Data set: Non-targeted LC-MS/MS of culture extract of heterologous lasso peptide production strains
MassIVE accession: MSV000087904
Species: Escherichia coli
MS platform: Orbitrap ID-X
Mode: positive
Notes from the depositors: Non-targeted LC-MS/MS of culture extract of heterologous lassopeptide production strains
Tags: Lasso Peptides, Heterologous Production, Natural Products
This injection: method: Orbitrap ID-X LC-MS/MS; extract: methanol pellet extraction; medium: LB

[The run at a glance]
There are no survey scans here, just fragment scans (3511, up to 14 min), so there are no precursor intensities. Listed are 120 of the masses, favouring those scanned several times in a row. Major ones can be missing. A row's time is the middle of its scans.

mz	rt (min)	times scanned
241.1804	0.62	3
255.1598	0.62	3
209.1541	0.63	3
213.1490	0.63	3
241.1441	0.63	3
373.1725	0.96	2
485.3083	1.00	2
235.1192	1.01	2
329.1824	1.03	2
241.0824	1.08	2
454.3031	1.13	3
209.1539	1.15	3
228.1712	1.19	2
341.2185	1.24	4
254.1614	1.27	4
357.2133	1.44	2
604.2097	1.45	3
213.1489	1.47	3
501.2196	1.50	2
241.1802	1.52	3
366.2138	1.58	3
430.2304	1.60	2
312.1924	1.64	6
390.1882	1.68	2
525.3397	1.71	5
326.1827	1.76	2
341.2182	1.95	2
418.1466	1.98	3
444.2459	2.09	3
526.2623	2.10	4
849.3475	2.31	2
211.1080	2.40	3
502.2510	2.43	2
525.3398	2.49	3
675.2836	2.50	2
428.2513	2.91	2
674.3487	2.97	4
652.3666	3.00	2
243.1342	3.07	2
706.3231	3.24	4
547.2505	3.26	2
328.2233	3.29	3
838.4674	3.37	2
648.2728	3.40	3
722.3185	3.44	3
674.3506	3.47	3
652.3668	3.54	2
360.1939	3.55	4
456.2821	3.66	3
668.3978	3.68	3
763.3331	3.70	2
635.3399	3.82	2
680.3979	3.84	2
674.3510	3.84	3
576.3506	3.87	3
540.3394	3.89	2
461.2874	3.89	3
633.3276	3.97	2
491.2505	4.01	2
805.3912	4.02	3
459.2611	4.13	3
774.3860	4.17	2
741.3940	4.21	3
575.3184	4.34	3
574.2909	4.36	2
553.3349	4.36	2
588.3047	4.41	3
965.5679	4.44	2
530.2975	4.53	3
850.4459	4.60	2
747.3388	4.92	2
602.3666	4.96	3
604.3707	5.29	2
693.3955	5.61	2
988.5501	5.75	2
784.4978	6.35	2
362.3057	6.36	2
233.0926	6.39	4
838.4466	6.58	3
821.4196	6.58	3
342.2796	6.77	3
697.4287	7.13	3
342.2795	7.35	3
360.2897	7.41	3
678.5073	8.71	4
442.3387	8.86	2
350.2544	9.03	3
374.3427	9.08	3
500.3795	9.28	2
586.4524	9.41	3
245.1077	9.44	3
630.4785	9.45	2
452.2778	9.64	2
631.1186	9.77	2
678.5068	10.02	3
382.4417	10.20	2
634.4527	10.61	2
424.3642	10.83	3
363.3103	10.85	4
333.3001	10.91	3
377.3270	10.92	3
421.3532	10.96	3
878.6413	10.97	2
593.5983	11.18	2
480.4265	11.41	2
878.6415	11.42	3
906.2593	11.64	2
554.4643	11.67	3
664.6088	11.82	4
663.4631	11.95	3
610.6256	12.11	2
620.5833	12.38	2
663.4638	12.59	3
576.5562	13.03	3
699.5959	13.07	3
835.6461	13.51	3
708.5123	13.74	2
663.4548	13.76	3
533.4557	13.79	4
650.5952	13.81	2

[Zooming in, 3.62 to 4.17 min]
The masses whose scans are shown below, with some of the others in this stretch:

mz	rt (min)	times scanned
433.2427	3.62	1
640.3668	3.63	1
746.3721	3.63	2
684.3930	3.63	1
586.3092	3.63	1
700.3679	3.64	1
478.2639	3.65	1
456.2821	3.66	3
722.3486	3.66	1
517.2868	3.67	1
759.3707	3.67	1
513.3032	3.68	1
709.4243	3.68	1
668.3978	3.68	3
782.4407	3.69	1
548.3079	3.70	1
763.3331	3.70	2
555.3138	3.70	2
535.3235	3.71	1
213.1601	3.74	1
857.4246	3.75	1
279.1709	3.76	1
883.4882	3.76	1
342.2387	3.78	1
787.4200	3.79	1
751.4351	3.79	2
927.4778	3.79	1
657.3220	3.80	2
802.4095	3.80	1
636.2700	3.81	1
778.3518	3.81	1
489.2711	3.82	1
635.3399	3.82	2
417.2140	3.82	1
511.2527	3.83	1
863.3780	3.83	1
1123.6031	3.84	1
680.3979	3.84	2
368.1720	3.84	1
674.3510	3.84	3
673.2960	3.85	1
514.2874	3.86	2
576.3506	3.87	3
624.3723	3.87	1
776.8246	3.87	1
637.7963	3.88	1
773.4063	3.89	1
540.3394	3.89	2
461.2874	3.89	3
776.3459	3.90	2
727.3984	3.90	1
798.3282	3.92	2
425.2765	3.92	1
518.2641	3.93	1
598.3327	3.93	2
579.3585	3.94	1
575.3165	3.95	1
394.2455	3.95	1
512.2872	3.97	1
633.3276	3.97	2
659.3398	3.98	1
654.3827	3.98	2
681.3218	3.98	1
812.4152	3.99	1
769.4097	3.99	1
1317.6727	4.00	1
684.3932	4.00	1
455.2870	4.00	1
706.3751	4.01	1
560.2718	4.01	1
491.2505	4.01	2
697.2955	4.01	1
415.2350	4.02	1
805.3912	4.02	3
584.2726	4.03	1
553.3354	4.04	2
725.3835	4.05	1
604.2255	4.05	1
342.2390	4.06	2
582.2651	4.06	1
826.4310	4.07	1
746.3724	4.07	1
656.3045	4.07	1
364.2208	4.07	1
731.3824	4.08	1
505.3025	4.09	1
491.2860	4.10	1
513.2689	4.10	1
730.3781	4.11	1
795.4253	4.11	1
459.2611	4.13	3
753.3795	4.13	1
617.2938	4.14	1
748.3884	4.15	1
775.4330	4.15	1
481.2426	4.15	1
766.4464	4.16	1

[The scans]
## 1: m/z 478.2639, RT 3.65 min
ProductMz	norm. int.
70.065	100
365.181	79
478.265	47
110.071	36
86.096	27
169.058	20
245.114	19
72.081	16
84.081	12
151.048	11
Ion formula probably C21H37N5NaO6+. This ion alone may not settle the call. Estimated probability 0.62.
Peak formulas, by exact mass: m/z 70.065 C4H8N+; m/z 72.081 C4H10N+; m/z 84.081 C5H10N+; m/z 86.096 C5H12N+; m/z 110.071 C5H8N3+; m/z 151.048 C5H8N2NaO2+; m/z 169.058 C5H10N2NaO3+; m/z 245.114 C10H17N2O5+; m/z 365.181 C17H25N4O5+; m/z 478.265 C21H37N5NaO6+ (precursor)

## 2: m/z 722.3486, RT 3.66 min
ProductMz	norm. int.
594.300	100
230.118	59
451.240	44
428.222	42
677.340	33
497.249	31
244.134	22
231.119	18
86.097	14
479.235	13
Ion C31H53KN7O10+, likely [M+K]+ of C31H53N7O10; structure open. This ion alone may not settle the call. Estimated probability 0.75.
Peak formulas, by exact mass: m/z 86.097 C5H12N+; m/z 230.118 C14H16NO2+; m/z 244.134 C15H18NO2+

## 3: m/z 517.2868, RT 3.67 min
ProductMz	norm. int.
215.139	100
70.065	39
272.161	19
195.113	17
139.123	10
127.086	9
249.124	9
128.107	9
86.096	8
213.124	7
Low-mass fragments fit 139.123 C8H15N2+, 128.107 C7H14NO+, 127.086 C6H11N2O+, 86.096 C5H12N+, 70.065 C4H8N+.

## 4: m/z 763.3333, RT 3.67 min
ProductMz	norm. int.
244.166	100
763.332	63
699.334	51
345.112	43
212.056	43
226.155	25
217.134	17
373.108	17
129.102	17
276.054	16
Ion formula probably C35H51N6O11S+. Estimated probability 0.67.
Peak formulas, by exact mass: m/z 129.102 C6H13N2O+; m/z 212.056 C9H10NO5+; m/z 217.134 C13H17N2O+; m/z 226.155 C11H20N3O2+; m/z 244.166 C11H22N3O3+; m/z 699.334 C34H47N6O10+ loss of CH4OS; m/z 763.332 C35H51N6O11S+ (precursor)

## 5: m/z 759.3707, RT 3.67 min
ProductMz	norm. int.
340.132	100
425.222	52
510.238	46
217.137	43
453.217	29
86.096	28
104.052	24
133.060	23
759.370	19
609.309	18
Ion formula probably C32H55N8O11S+. Estimated probability 0.64.
Peak formulas, by exact mass: m/z 86.096 C5H12N+; m/z 104.052 C4H10NS+; m/z 133.060 C4H9N2O3+; m/z 217.137 C10H21N2OS+; m/z 759.370 C32H55N8O11S+ (precursor)
Chance of each structure for C32H54N8O11S [M+H]+: CSCCC(NC(=O)C1CCCN1C(=O)C(N)CCC(=O)O)C(=O)NC(CC(C)C)C(=O)NCC(=O)NC(C(=O)NC(CC(N)=O)C(=O)O)C(C)C (in silico), p=0.16; none of these, p=0.84

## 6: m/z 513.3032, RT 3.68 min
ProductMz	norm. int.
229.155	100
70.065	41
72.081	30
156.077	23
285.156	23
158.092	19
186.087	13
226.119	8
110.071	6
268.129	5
Ion formula probably C23H41N6O7+. Estimated probability 0.59.
Peak formulas, by exact mass: m/z 70.065 C4H8N+; m/z 72.081 C4H10N+; m/z 110.071 C5H8N3+; m/z 156.077 C6H10N3O2+; m/z 158.092 C6H12N3O2+; m/z 186.087 C7H12N3O3+; m/z 226.119 C10H16N3O3+; m/z 229.155 C11H21N2O3+; m/z 268.129 C12H18N3O4+; m/z 285.156 C12H21N4O4+

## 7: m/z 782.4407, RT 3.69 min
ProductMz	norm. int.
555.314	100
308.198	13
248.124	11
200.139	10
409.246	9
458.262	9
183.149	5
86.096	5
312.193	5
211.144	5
Ion C35H60N9O11+, likely [M+H]+ of C35H59N9O11; structure open. Estimated probability 0.98.
Peak formulas, by exact mass: m/z 86.096 C5H12N+; m/z 183.149 C10H19N2O+; m/z 200.139 C9H18N3O2+; m/z 211.144 C11H19N2O2+; m/z 308.198 C16H26N3O3+
Chance of each structure for C35H59N9O11 [M+H]+: CCC(C)C(NC(=O)C(N)CC(N)=O)C(=O)N1CCCC1C(=O)N1CCCC1C(=O)NC(CC(C)C)C(=O)NC(C(=O)NC(CCC(N)=O)C(=O)O)C(C)O, p=0.43; none of these, p=0.57

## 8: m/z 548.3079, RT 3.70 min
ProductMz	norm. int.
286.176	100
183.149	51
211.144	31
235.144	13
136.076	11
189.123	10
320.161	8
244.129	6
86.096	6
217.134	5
Ion C27H42N5O7+, likely [M+H]+ of C27H41N5O7; structure open. Estimated probability 1.00.
Peak formulas, by exact mass: m/z 86.096 C5H12N+; m/z 136.076 C8H10NO+; m/z 183.149 C10H19N2O+; m/z 189.123 C8H17N2O3+; m/z 211.144 C11H19N2O2+; m/z 217.134 C13H17N2O+; m/z 235.144 C13H19N2O2+; m/z 244.129 C10H18N3O4+; m/z 286.176 C13H24N3O4+; m/z 320.161 C16H22N3O4+
Chance of each structure for C27H41N5O7 [M+H]+: CC(C)CC(NC(=O)C1CCCN1C(=O)C(NC(=O)C(N)Cc1ccc(O)cc1)C(C)C)C(=O)NCC(=O)O (in silico), p=0.06; CCC(C)C(NC(=O)C1CCCN1C(=O)C(NC(=O)C(N)Cc1ccc(O)cc1)C(C)C)C(=O)NCC(=O)O (in silico), p=0.05; none of these, p=0.89

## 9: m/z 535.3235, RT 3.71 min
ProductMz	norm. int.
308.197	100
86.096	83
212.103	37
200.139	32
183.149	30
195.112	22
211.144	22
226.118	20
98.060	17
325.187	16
Ion C26H43N6O6+, likely [M+H]+ of C26H42N6O6; structure open. Estimated probability 0.99. Class: Carboxylic acids and derivatives.
Peak formulas, by exact mass: m/z 86.096 C5H12N+; m/z 98.060 C5H8NO+; m/z 183.149 C10H19N2O+; m/z 195.112 C10H15N2O2+; m/z 200.139 C9H18N3O2+; m/z 211.144 C11H19N2O2+; m/z 212.103 C9H14N3O3+; m/z 226.118 C10H16N3O3+; m/z 308.197 C16H26N3O3+; m/z 325.187 C15H25N4O4+

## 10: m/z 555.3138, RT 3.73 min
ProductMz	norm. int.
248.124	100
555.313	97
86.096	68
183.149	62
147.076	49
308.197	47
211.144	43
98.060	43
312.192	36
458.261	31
Ion C25H43N6O8+, likely [M+H]+ of C25H42N6O8; structure open. Estimated probability 0.99.
Peak formulas, by exact mass: m/z 86.096 C5H12N+; m/z 98.060 C5H8NO+; m/z 147.076 C5H11N2O3+; m/z 183.149 C10H19N2O+; m/z 211.144 C11H19N2O2+; m/z 248.124 C9H18N3O5+; m/z 308.197 C16H26N3O3+; m/z 312.192 C15H26N3O4+; m/z 458.261 C20H36N5O7+ loss of C5H7NO; m/z 555.313 C25H43N6O8+ (precursor)
Chance of each structure for C25H42N6O8 [M+H]+: CC(C)CC(NC(=O)C1CCCN1C(=O)C1CCCN1)C(=O)NC(C(=O)NC(CCC(N)=O)C(=O)O)C(C)O (in silico), p=0.09; CCC(C)C(NC(=O)C1CCCN1C(=O)C1CCCN1)C(=O)NC(C(=O)NC(CCC(N)=O)C(=O)O)C(C)O (in silico), p=0.05; none of these, p=0.86

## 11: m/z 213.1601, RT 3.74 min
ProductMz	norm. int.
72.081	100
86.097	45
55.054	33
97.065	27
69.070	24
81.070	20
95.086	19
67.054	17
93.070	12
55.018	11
Composition C11H21N2O2+; not identified further. Estimated probability 1.00.
Peak formulas, by exact mass: m/z 55.018 C3H3O+; m/z 55.054 C4H7+; m/z 67.054 C5H7+; m/z 69.070 C5H9+; m/z 72.081 C4H10N+; m/z 81.070 C6H9+; m/z 86.097 C5H12N+; m/z 93.070 C7H9+; m/z 95.086 C7H11+; m/z 97.065 C6H9O+

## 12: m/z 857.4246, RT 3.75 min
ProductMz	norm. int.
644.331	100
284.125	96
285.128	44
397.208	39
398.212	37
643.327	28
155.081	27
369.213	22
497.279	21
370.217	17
Ion C37H61N8O15+, likely [M+H]+ of C37H60N8O15; structure open. A better scan would help confirm this. Estimated probability 0.88.
Peak formulas, by exact mass: m/z 155.081 C7H11N2O2+

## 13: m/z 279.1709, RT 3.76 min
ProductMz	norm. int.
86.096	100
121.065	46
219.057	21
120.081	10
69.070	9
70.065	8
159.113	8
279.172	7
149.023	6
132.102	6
Composition C15H23N2O3+; not identified further. Estimated probability 0.99.
Peak formulas, by exact mass: m/z 69.070 C5H9+; m/z 70.065 C4H8N+; m/z 86.096 C5H12N+; m/z 120.081 C8H10N+; m/z 121.065 C8H9O+; m/z 132.102 C6H14NO2+; m/z 149.023 C8H5O3+; m/z 159.113 C7H15N2O2+; m/z 279.172 C15H23N2O3+ (precursor)
Chance of each structure for C15H22N2O3 [M+H]+: H-Ile-Phe, CCC(C)C(N)C(=O)NC(Cc1ccccc1)C(=O)O, p=0.07; H-Leu-Phe-OH, CC(C)CC(N)C(=O)NC(Cc1ccccc1)C(=O)O, p=0.03; none of these, p=0.90

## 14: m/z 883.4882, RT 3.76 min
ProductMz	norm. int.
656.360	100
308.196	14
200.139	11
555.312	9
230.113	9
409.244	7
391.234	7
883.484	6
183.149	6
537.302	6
Ion C39H67N10O13+, likely [M+H]+ of C39H66N10O13; structure open. Estimated probability 0.91. Class: Polypeptides.
Peak formulas, by exact mass: m/z 183.149 C10H19N2O+; m/z 200.139 C9H18N3O2+; m/z 230.113 C9H16N3O4+; m/z 308.196 C16H26N3O3+; m/z 656.360 C29H50N7O10+; m/z 883.484 C39H67N10O13+ (precursor)

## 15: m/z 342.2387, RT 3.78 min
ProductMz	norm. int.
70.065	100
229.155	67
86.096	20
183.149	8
[M+H]+, C17H31N3O4, CCC(C)C(N)C(=O)N1CCCC1C(=O)NC(C(=O)O)C(C)CC, diprotin A [level 2] A positional isomer or stereoisomer could give the same spectrum.
Peak formulas, by exact mass: m/z 70.065 C4H8N+; m/z 86.096 C5H12N+; m/z 183.149 C10H19N2O+; m/z 229.155 C11H21N2O3+

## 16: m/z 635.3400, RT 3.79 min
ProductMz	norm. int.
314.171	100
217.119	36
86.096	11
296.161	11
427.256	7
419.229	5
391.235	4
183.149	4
Ion C30H47N6O9+, likely [M+H]+ of C30H46N6O9; structure open. Estimated probability 0.94. Class: Polypeptides.
Peak formulas, by exact mass: m/z 86.096 C5H12N+; m/z 183.149 C10H19N2O+; m/z 296.161 C14H22N3O4+; m/z 314.171 C14H24N3O5+; m/z 391.235 C20H31N4O4+; m/z 419.229 C21H31N4O5+; m/z 427.256 C20H35N4O6+
Chance of each structure for C30H46N6O9 [M+H]+: CC(C)CC(NC(=O)C1CCCN1C(=O)C1CCC(=O)N1)C(=O)N1CCCC1C(=O)N1CCCC1C(=O)NC(C(=O)O)C(C)O (in silico), p=0.13; CCC(C)C(NC(=O)C1CCCN1C(=O)C1CCC(=O)N1)C(=O)N1CCCC1C(=O)N1CCCC1C(=O)NC(C(=O)O)C(C)O (in silico), p=0.03; none of these, p=0.84

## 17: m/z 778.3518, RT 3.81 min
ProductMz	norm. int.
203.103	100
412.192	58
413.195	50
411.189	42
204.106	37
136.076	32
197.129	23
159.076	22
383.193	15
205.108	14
Low-mass fragments fit 159.076 C6H11N2O3+, 136.076 C8H10NO+.

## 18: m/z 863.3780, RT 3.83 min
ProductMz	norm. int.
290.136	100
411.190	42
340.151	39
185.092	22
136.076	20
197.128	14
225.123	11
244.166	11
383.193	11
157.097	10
Ion formula probably C38H55N8O15+. Estimated probability 0.59.
Peak formulas, by exact mass: m/z 136.076 C8H10NO+; m/z 157.097 C7H13N2O2+; m/z 185.092 C8H13N2O3+; m/z 197.128 C10H17N2O2+; m/z 225.123 C11H17N2O3+; m/z 244.166 C11H22N3O3+; m/z 290.136 C12H16N7O2+; m/z 411.190 C23H27N2O5+

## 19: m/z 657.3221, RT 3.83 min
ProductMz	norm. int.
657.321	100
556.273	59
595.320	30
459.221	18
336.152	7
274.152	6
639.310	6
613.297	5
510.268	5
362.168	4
Appears at about the same time as scan 16, and the two masses fit one molecule, C30H46N6O9, as [M+H]+ there and [M+Na]+ here. So this ion is probably C30H46N6NaO9+.
Peak formulas, by exact mass: m/z 274.152 C13H21N3NaO2+; m/z 556.273 C26H39N5NaO7+; m/z 595.320 C29H44N6NaO6+ loss of CH2O3; m/z 639.310 C30H44N6NaO8+ loss of H2O; m/z 657.321 C30H46N6NaO9+ (precursor)
Chance of each structure for C30H46N6O9 [M+Na]+: CC(C)CC(NC(=O)C1CCCN1C(=O)C1CCC(=O)N1)C(=O)N1CCCC1C(=O)N1CCCC1C(=O)NC(C(=O)O)C(C)O (in silico), p=0.13; CCC(C)C(NC(=O)C1CCCN1C(=O)C1CCC(=O)N1)C(=O)N1CCCC1C(=O)N1CCCC1C(=O)NC(C(=O)O)C(C)O (in silico), p=0.07; none of these, p=0.80

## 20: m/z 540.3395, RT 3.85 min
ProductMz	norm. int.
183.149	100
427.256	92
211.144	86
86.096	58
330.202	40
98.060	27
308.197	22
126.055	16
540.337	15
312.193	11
Ion C26H46N5O7+, likely [M+H]+ of C26H45N5O7; structure open. Estimated probability 1.00. Class: Polypeptides.
Peak formulas, by exact mass: m/z 86.096 C5H12N+; m/z 98.060 C5H8NO+; m/z 126.055 C6H8NO2+; m/z 183.149 C10H19N2O+; m/z 211.144 C11H19N2O2+; m/z 308.197 C16H26N3O3+; m/z 312.193 C15H26N3O4+; m/z 330.202 C15H28N3O5+; m/z 427.256 C20H35N4O6+; m/z 540.337 C26H46N5O7+ (precursor)
Chance of each structure for C26H45N5O7 [M+H]+: CCC(C)C(N)C(=O)N1CCCC1C(=O)N1CCCC1C(=O)NC(CC(C)C)C(=O)NC(C(=O)O)C(C)O, p=0.46; CCC(C)C(N)C(=O)N1CCCC1C(=O)N1CCCC1C(=O)NC(C(=O)NC(C(=O)O)C(C)O)C(C)CC (in silico), p=0.04; CC(C)CC(N)C(=O)N1CCCC1C(=O)N1CCCC1C(=O)NC(CC(C)C)C(=O)NC(C(=O)O)C(C)O (in silico), p=0.03; none of these, p=0.47

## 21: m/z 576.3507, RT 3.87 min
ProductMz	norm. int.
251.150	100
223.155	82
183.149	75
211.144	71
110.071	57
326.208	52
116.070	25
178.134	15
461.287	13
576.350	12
Ion C28H46N7O6+, likely [M+H]+ of C28H45N7O6; structure open. Estimated probability 0.99.
Peak formulas, by exact mass: m/z 110.071 C5H8N3+; m/z 116.070 C5H10NO2+; m/z 178.134 C10H16N3+; m/z 183.149 C10H19N2O+; m/z 211.144 C11H19N2O2+; m/z 223.155 C11H19N4O+; m/z 251.150 C12H19N4O2+; m/z 461.287 C23H37N6O4+; m/z 576.350 C28H46N7O6+ (precursor)

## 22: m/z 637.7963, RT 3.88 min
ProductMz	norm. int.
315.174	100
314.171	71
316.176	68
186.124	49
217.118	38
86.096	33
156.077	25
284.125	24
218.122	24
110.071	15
Low-mass fragments fit 156.077 C6H10N3O2+, 110.071 C5H8N3+, 86.096 C5H12N+.

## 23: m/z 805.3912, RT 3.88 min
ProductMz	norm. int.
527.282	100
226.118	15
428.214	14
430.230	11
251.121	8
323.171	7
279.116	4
Ion C37H57N8O10S+, likely [M+H]+ of C37H56N8O10S; structure open. Estimated probability 0.91.
Peak formulas, by exact mass: m/z 226.118 C10H16N3O3+
Chance of each structure for C37H56N8O10S [M+H]+: CSCCC(N)C(=O)NC(Cc1ccccc1)C(=O)N1CCCC1C(=O)N1CCCC1C(=O)NC(CCC(N)=O)C(=O)NC(CO)C(=O)NC(C(=O)O)C(C)C (in silico), p=0.19; none of these, p=0.81

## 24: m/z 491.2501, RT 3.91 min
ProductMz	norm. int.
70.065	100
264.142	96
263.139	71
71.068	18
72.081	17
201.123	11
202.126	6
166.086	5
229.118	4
Composition C24H35N4O7+; not identified further. Estimated probability 1.00. Class: Carboxylic acids and derivatives.
Peak formulas, by exact mass: m/z 70.065 C4H8N+; m/z 72.081 C4H10N+; m/z 166.086 C9H12NO2+; m/z 201.123 C9H17N2O3+; m/z 229.118 C10H17N2O4+; m/z 263.139 C14H19N2O3+

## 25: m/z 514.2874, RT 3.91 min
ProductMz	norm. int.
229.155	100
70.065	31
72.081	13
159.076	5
Composition C23H40N5O8+; not identified further. Estimated probability 0.99.
Peak formulas, by exact mass: m/z 70.065 C4H8N+; m/z 72.081 C4H10N+; m/z 159.076 C6H11N2O3+; m/z 229.155 C11H21N2O3+

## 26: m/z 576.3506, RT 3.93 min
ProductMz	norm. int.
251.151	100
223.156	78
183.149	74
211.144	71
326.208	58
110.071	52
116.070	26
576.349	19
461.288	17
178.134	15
Ion C28H46N7O6+, likely [M+H]+ of C28H45N7O6; structure open. Estimated probability 0.99. Class: Polypeptides.
Peak formulas, by exact mass: m/z 110.071 C5H8N3+; m/z 116.070 C5H10NO2+; m/z 178.134 C10H16N3+; m/z 183.149 C10H19N2O+; m/z 211.144 C11H19N2O2+; m/z 223.156 C11H19N4O+; m/z 251.151 C12H19N4O2+; m/z 576.349 C28H46N7O6+ (precursor)

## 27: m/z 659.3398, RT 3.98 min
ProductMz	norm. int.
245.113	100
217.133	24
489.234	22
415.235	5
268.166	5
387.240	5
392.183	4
Likely CC(NC(=O)C(N)C(C)C)C(=O)N1CCCC1C(=O)NC(Cc1ccccc1)C(=O)N1CCCC1C(=O)NC(CCC(=O)O)C(=O)O or a close isomer (C32H46N6O9, [M+H]+). Estimated probability 0.79.
Peak formulas, by exact mass: m/z 217.133 C13H17N2O+; m/z 245.113 C10H17N2O5+; m/z 268.166 C13H22N3O3+; m/z 387.240 C21H31N4O3+; m/z 415.235 C22H31N4O4+; m/z 489.234 C24H33N4O7+

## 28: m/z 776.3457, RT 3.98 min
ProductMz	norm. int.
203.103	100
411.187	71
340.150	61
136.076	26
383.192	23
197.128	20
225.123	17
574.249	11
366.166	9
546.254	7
Ion C35H50N7O13+, likely [M+H]+ of C35H49N7O13; structure open. Estimated probability 0.95.
Peak formulas, by exact mass: m/z 136.076 C8H10NO+; m/z 197.128 C10H17N2O2+; m/z 203.103 C8H15N2O4+; m/z 225.123 C11H17N2O3+; m/z 340.150 C15H22N3O6+
Chance of each structure for C35H49N7O13 [M+H]+: CC(C)CC(NC(=O)C1CCC(=O)N1)C(=O)NC(CC(=O)O)C(=O)NC(C)C(=O)NC(Cc1ccc(O)cc1)C(=O)N1CCCC1C(=O)NC(CO)C(=O)O (in silico), p=0.10; none of these, p=0.90

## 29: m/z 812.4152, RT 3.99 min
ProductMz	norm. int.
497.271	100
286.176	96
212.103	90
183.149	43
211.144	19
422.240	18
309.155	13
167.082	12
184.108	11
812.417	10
Composition C35H58N9O13+; not identified further. Estimated probability 0.94.
Peak formulas, by exact mass: m/z 167.082 C8H11N2O2+; m/z 183.149 C10H19N2O+; m/z 184.108 C8H14N3O2+; m/z 211.144 C11H19N2O2+; m/z 212.103 C9H14N3O3+; m/z 812.417 C35H58N9O13+ (precursor)

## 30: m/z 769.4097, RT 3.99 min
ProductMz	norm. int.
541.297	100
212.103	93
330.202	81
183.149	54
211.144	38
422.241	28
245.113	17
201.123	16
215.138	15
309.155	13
Ion C34H57N8O12+, likely [M+H]+ of C34H56N8O12; structure open. Estimated probability 0.95.
Peak formulas, by exact mass: m/z 183.149 C10H19N2O+; m/z 201.123 C9H17N2O3+; m/z 211.144 C11H19N2O2+; m/z 212.103 C9H14N3O3+; m/z 215.138 C10H19N2O3+; m/z 245.113 C10H17N2O5+; m/z 330.202 C15H28N3O5+; m/z 422.241 C20H32N5O5+

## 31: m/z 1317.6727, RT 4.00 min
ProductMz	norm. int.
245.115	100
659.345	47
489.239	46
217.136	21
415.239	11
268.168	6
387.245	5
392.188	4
Elutes with scan 27, and together they fit one molecule, C32H46N6O9, as [M+H]+ there and [2M+H]+ here. The ion is then C64H93N12O18+.
Peak formulas, by exact mass: m/z 245.115 C13H15N3O2+•

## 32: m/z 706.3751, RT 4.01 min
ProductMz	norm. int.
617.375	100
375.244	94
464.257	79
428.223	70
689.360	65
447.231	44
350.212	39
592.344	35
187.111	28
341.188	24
Ion C31H53N7NaO10+, likely [M+Na]+ of C31H53N7O10; structure open. Estimated probability 0.91. Class: Carboxylic acids and derivatives. This ion alone may not settle the call.
Peak formulas, by exact mass: m/z 187.111 C13H15O+; m/z 375.244 C25H31N2O+; m/z 617.375 C29H53N4O10+ loss of C2N3Na

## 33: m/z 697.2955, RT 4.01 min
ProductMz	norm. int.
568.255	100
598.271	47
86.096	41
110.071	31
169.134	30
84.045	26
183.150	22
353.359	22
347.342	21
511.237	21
Appears at about the same time as scan 27, and the two masses fit one molecule, C32H46N6O9, as [M+H]+ there and [M+K]+ here. Without that clue: Low-mass fragments fit 169.134 C9H17N2O+, 110.071 C5H8N3+, 86.096 C5H12N+, 84.045 C4H6NO+.

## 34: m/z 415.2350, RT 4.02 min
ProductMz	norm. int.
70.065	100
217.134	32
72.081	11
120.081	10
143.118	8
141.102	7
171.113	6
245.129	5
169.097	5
Ion C22H31N4O4+, likely [M+H]+ of C22H30N4O4; structure open. Estimated probability 0.97.
Peak formulas, by exact mass: m/z 70.065 C4H8N+; m/z 72.081 C4H10N+; m/z 120.081 C8H10N+; m/z 141.102 C7H13N2O+; m/z 143.118 C7H15N2O+; m/z 169.097 C8H13N2O2+; m/z 171.113 C8H15N2O2+; m/z 217.134 C13H17N2O+; m/z 245.129 C14H17N2O2+
Chance of each structure for C22H30N4O4 [M+H]+: CC1NC(=O)C(C(C)C)NC(=O)C(Cc2ccccc2)NC(=O)C2CCCN2C1=O (in silico), p=0.06; CC1NC(=O)C2CCCN2C(=O)C(Cc2ccccc2)NC(=O)C(C(C)C)NC1=O (in silico), p=0.06; none of these, p=0.88

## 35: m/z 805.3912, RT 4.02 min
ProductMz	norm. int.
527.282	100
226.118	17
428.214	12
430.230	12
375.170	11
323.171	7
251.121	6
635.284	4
Ion C37H57N8O10S+, likely [M+H]+ of C37H56N8O10S; structure open. Estimated probability 0.91.
Peak formulas, by exact mass: m/z 226.118 C10H16N3O3+
Chance of each structure for C37H56N8O10S [M+H]+: CSCCC(N)C(=O)NC(Cc1ccccc1)C(=O)N1CCCC1C(=O)N1CCCC1C(=O)NC(CCC(N)=O)C(=O)NC(CO)C(=O)NC(C(=O)O)C(C)C (in silico), p=0.19; none of these, p=0.81

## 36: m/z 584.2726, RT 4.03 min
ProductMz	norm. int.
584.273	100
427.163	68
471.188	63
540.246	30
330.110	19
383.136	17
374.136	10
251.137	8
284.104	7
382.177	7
Ion C24H43N5NaO8S+, likely [M+Na]+ of C24H43N5O8S; structure open. Estimated probability 0.99.
Peak formulas, by exact mass: m/z 251.137 C11H20N2NaO3+; m/z 330.110 C11H21N3NaO5S+; m/z 383.136 C14H24N4NaO5S+; m/z 471.188 C18H32N4NaO7S+; m/z 584.273 C24H43N5NaO8S+ (precursor)

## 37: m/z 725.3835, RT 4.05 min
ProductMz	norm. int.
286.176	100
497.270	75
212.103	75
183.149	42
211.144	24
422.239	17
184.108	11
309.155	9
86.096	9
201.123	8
Ion C32H53N8O11+, likely [M+H]+ of C32H52N8O11; structure open. Estimated probability 0.97.
Peak formulas, by exact mass: m/z 86.096 C5H12N+; m/z 183.149 C10H19N2O+; m/z 184.108 C8H14N3O2+; m/z 201.123 C9H17N2O3+; m/z 211.144 C11H19N2O2+; m/z 212.103 C9H14N3O3+

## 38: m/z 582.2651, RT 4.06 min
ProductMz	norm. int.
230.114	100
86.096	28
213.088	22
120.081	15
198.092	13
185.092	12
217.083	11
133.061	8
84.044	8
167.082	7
Low-mass fragments fit 120.081 C8H10N+, 86.096 C5H12N+, 84.044 C4H6NO+.

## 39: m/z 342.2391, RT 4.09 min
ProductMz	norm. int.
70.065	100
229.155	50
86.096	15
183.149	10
[M+H]+ of diprotin A (C17H31N3O4); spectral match. CCC(C)C(N)C(=O)N1CCCC1C(=O)NC(C(=O)O)C(C)CC A positional isomer or stereoisomer could give the same spectrum.
Peak formulas, by exact mass: m/z 70.065 C4H8N+; m/z 86.096 C5H12N+; m/z 183.149 C10H19N2O+; m/z 229.155 C11H21N2O3+

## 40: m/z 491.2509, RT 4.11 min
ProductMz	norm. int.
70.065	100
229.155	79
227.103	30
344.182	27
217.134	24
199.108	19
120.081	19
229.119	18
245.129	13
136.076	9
Ion C24H35N4O7+, likely [M+H]+ of C24H34N4O7; structure open. A better scan would help confirm this. Estimated probability 0.90.
Peak formulas, by exact mass: m/z 70.065 C4H8N+; m/z 120.081 C8H10N+; m/z 136.076 C8H10NO+; m/z 199.108 C9H15N2O3+; m/z 217.134 C13H17N2O+; m/z 227.103 C10H15N2O4+; m/z 229.119 C10H17N2O4+; m/z 229.155 C11H21N2O3+; m/z 245.129 C14H17N2O2+; m/z 344.182 C15H26N3O6+
Chance of each structure for C24H34N4O7 [M+H]+: CC(C)C(NC(=O)C(CCC(=O)O)NC(=O)C1CCCN1C(=O)C(N)Cc1ccccc1)C(=O)O (in silico), p=0.18; none of these, p=0.82

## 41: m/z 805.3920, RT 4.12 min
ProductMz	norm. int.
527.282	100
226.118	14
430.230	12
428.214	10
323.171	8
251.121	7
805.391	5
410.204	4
Ion C37H57N8O10S+, likely [M+H]+ of C37H56N8O10S; structure open. Estimated probability 0.93.
Peak formulas, by exact mass: m/z 226.118 C10H16N3O3+; m/z 410.204 C18H28N5O6+; m/z 805.391 C37H57N8O10S+ (precursor)
Chance of each structure for C37H56N8O10S [M+H]+: CSCCC(N)C(=O)NC(Cc1ccccc1)C(=O)N1CCCC1C(=O)N1CCCC1C(=O)NC(CCC(N)=O)C(=O)NC(CO)C(=O)NC(C(=O)O)C(C)C (in silico), p=0.19; none of these, p=0.81

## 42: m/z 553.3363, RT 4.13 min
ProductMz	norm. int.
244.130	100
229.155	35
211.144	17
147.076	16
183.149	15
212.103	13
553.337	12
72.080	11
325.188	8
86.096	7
Ion C26H45N6O7+, likely [M+H]+ of C26H44N6O7; structure open. Estimated probability 0.99. Class: Polypeptides.
Peak formulas, by exact mass: m/z 72.080 C4H10N+; m/z 86.096 C5H12N+; m/z 147.076 C5H11N2O3+; m/z 183.149 C10H19N2O+; m/z 211.144 C11H19N2O2+; m/z 212.103 C9H14N3O3+; m/z 229.155 C11H21N2O3+; m/z 244.130 C10H18N3O4+; m/z 325.188 C15H25N4O4+; m/z 553.337 C26H45N6O7+ (precursor)

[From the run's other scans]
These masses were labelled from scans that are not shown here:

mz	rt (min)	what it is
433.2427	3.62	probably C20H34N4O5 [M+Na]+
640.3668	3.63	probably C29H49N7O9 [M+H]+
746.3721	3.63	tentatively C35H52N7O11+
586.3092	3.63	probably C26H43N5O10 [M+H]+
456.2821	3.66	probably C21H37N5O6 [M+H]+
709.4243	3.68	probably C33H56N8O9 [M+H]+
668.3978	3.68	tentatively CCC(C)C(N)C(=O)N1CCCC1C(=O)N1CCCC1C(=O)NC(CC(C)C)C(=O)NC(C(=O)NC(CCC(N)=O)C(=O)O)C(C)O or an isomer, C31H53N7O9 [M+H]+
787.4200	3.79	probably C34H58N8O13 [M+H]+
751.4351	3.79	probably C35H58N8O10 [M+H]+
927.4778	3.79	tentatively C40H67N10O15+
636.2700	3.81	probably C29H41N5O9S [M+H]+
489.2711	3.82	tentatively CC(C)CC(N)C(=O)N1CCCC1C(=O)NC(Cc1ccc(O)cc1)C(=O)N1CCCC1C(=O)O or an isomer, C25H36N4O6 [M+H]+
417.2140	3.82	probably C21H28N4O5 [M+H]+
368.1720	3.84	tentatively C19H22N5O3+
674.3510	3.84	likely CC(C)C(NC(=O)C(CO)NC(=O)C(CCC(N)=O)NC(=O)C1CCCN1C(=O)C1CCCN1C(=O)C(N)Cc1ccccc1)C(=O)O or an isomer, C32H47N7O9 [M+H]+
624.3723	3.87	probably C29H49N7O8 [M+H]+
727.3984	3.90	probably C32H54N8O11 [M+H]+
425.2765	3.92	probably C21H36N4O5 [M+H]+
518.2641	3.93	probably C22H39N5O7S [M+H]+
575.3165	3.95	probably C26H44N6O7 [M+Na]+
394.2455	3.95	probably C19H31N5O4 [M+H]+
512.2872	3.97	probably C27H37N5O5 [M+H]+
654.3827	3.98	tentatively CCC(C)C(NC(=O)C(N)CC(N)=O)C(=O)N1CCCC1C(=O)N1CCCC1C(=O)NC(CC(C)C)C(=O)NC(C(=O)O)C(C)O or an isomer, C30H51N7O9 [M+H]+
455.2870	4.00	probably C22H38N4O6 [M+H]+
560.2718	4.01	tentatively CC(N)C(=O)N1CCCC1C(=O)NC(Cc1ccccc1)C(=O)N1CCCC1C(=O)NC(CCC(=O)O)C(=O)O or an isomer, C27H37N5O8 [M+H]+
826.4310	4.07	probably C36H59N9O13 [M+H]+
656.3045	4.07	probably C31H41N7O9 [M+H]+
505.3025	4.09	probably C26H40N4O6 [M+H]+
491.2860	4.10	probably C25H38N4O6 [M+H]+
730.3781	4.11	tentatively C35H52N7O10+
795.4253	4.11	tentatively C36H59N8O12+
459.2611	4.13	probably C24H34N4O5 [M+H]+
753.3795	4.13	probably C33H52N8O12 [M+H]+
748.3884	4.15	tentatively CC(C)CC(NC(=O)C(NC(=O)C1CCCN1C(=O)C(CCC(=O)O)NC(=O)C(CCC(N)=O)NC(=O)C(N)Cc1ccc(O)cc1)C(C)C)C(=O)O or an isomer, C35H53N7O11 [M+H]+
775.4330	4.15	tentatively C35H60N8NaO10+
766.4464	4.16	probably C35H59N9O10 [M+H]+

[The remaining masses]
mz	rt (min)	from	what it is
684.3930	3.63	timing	probably [M+H]+ of the molecule that gives 722.3486 (C31H53N7O10)
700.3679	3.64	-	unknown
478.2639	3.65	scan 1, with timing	probably [M+Na]+ of the molecule that gives 456.2821 (C21H37N5O6)
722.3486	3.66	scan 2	probably C31H53N7O10 [M+K]+
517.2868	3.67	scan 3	unknown
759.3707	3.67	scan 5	tentatively C32H55N8O11S+
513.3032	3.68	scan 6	tentatively C23H41N6O7+
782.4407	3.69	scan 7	probably C35H59N9O11 [M+H]+
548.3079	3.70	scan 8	probably C27H41N5O7 [M+H]+
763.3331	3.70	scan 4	tentatively C35H51N6O11S+
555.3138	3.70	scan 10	probably C25H42N6O8 [M+H]+
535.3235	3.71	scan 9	probably C26H42N6O6 [M+H]+
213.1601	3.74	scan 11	C11H21N2O2+
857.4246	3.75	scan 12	probably C37H60N8O15 [M+H]+
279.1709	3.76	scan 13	C15H23N2O3+
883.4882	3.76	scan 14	probably C39H66N10O13 [M+H]+
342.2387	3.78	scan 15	putatively diprotin A or an isomer, C17H31N3O4 [M+H]+
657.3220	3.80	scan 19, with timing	probably [M+Na]+ of the molecule that gives 635.3399 (C30H46N6O9)
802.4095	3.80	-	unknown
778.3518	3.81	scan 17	unknown
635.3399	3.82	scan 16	probably C30H46N6O9 [M+H]+
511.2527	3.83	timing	probably [M+Na]+ of the molecule that gives 489.2711 (C25H36N4O6)
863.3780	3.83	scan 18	tentatively C38H55N8O15+
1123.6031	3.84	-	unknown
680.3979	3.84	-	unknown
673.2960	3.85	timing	probably [M+K]+ of the molecule that gives 635.3399 (C30H46N6O9)
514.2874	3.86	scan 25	C23H40N5O8+
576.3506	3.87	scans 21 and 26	probably C28H45N7O6 [M+H]+
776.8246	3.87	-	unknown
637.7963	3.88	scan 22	unknown
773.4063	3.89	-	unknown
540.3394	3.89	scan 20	probably C26H45N5O7 [M+H]+
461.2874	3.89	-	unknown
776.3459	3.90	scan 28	probably C35H49N7O13 [M+H]+
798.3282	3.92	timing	probably [M+Na]+ of the molecule that gives 776.3459 (C35H49N7O13)
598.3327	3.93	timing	probably [M+Na]+ of the molecule that gives 576.3506 (C28H45N7O6)
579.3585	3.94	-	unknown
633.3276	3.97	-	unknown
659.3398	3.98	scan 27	likely CC(NC(=O)C(N)C(C)C)C(=O)N1CCCC1C(=O)NC(Cc1ccccc1)C(=O)N1CCCC1C(=O)NC(CCC(=O)O)C(=O)O or an isomer, C32H46N6O9 [M+H]+
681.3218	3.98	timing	probably [M+Na]+ of the molecule that gives 659.3398 (C32H46N6O9)
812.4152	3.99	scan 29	C35H58N9O13+
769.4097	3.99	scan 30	probably C34H56N8O12 [M+H]+
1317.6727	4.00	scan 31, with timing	probably [2M+H]+ of the molecule that gives 659.3398 (C32H46N6O9)
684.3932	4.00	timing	probably [M+H]+ of the molecule that gives 706.3751 (C31H53N7O10)
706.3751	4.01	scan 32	probably C31H53N7O10 [M+Na]+
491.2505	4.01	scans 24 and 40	probably C24H34N4O7 [M+H]+
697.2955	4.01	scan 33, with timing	probably [M+K]+ of the molecule that gives 659.3398 (C32H46N6O9)
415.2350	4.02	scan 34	probably C22H30N4O4 [M+H]+
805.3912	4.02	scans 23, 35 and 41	probably C37H56N8O10S [M+H]+
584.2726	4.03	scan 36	probably C24H43N5O8S [M+Na]+
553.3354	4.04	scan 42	probably C26H44N6O7 [M+H]+
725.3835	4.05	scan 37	probably C32H52N8O11 [M+H]+
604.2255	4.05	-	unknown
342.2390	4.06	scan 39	putatively diprotin A or an isomer, C17H31N3O4 [M+H]+
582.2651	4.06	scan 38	unknown
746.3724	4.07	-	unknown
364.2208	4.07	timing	probably [M+Na]+ of the molecule that gives 342.2390 (putatively diprotin A or an isomer)
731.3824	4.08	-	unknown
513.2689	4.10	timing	probably [M+Na]+ of the molecule that gives 491.2860 (C25H38N4O6)
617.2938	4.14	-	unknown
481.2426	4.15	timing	probably [M+Na]+ of the molecule that gives 459.2611 (C24H34N4O5)

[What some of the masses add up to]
- At 3.66 min, 2 masses probably come from one molecule, C21H37N5O6: 456.2821 [M+H]+ and 478.2639 [M+Na]+.
- At 3.66 min, 2 masses probably come from one molecule, C31H53N7O10: 722.3486 [M+K]+ and 684.3930 [M+H]+.
- At 3.82 min, 2 masses probably come from one molecule, tentatively CC(C)CC(N)C(=O)N1CCCC1C(=O)NC(Cc1ccc(O)cc1)C(=O)N1CCCC1C(=O)O or an isomer (C25H36N4O6): 489.2711 [M+H]+ and 511.2527 [M+Na]+.
- At 3.82 min, 3 masses probably come from one molecule, C30H46N6O9: 635.3399 [M+H]+, 657.3220 [M+Na]+ and 673.2960 [M+K]+.
- At 3.87 min, 2 masses probably come from one molecule, C28H45N7O6: 576.3506 [M+H]+ and 598.3327 [M+Na]+.
- At 3.90 min, 2 masses probably come from one molecule, C35H49N7O13: 776.3459 [M+H]+ and 798.3282 [M+Na]+.
- At 3.98 min, 4 masses probably come from one molecule, likely CC(NC(=O)C(N)C(C)C)C(=O)N1CCCC1C(=O)NC(Cc1ccccc1)C(=O)N1CCCC1C(=O)NC(CCC(=O)O)C(=O)O or an isomer (C32H46N6O9): 659.3398 [M+H]+, 681.3218 [M+Na]+, 697.2955 [M+K]+ and 1317.6727 [2M+H]+.
- At 4.01 min, 2 masses probably come from one molecule, C31H53N7O10: 706.3751 [M+Na]+ and 684.3932 [M+H]+.
- At 4.06 min, 2 masses probably come from one molecule, putatively diprotin A or an isomer (C17H31N3O4): 342.2390 [M+H]+ and 364.2208 [M+Na]+.
- At 4.10 min, 2 masses probably come from one molecule, C25H38N4O6: 491.2860 [M+H]+ and 513.2689 [M+Na]+.
- At 4.13 min, 2 masses probably come from one molecule, C24H34N4O5: 459.2611 [M+H]+ and 481.2426 [M+Na]+.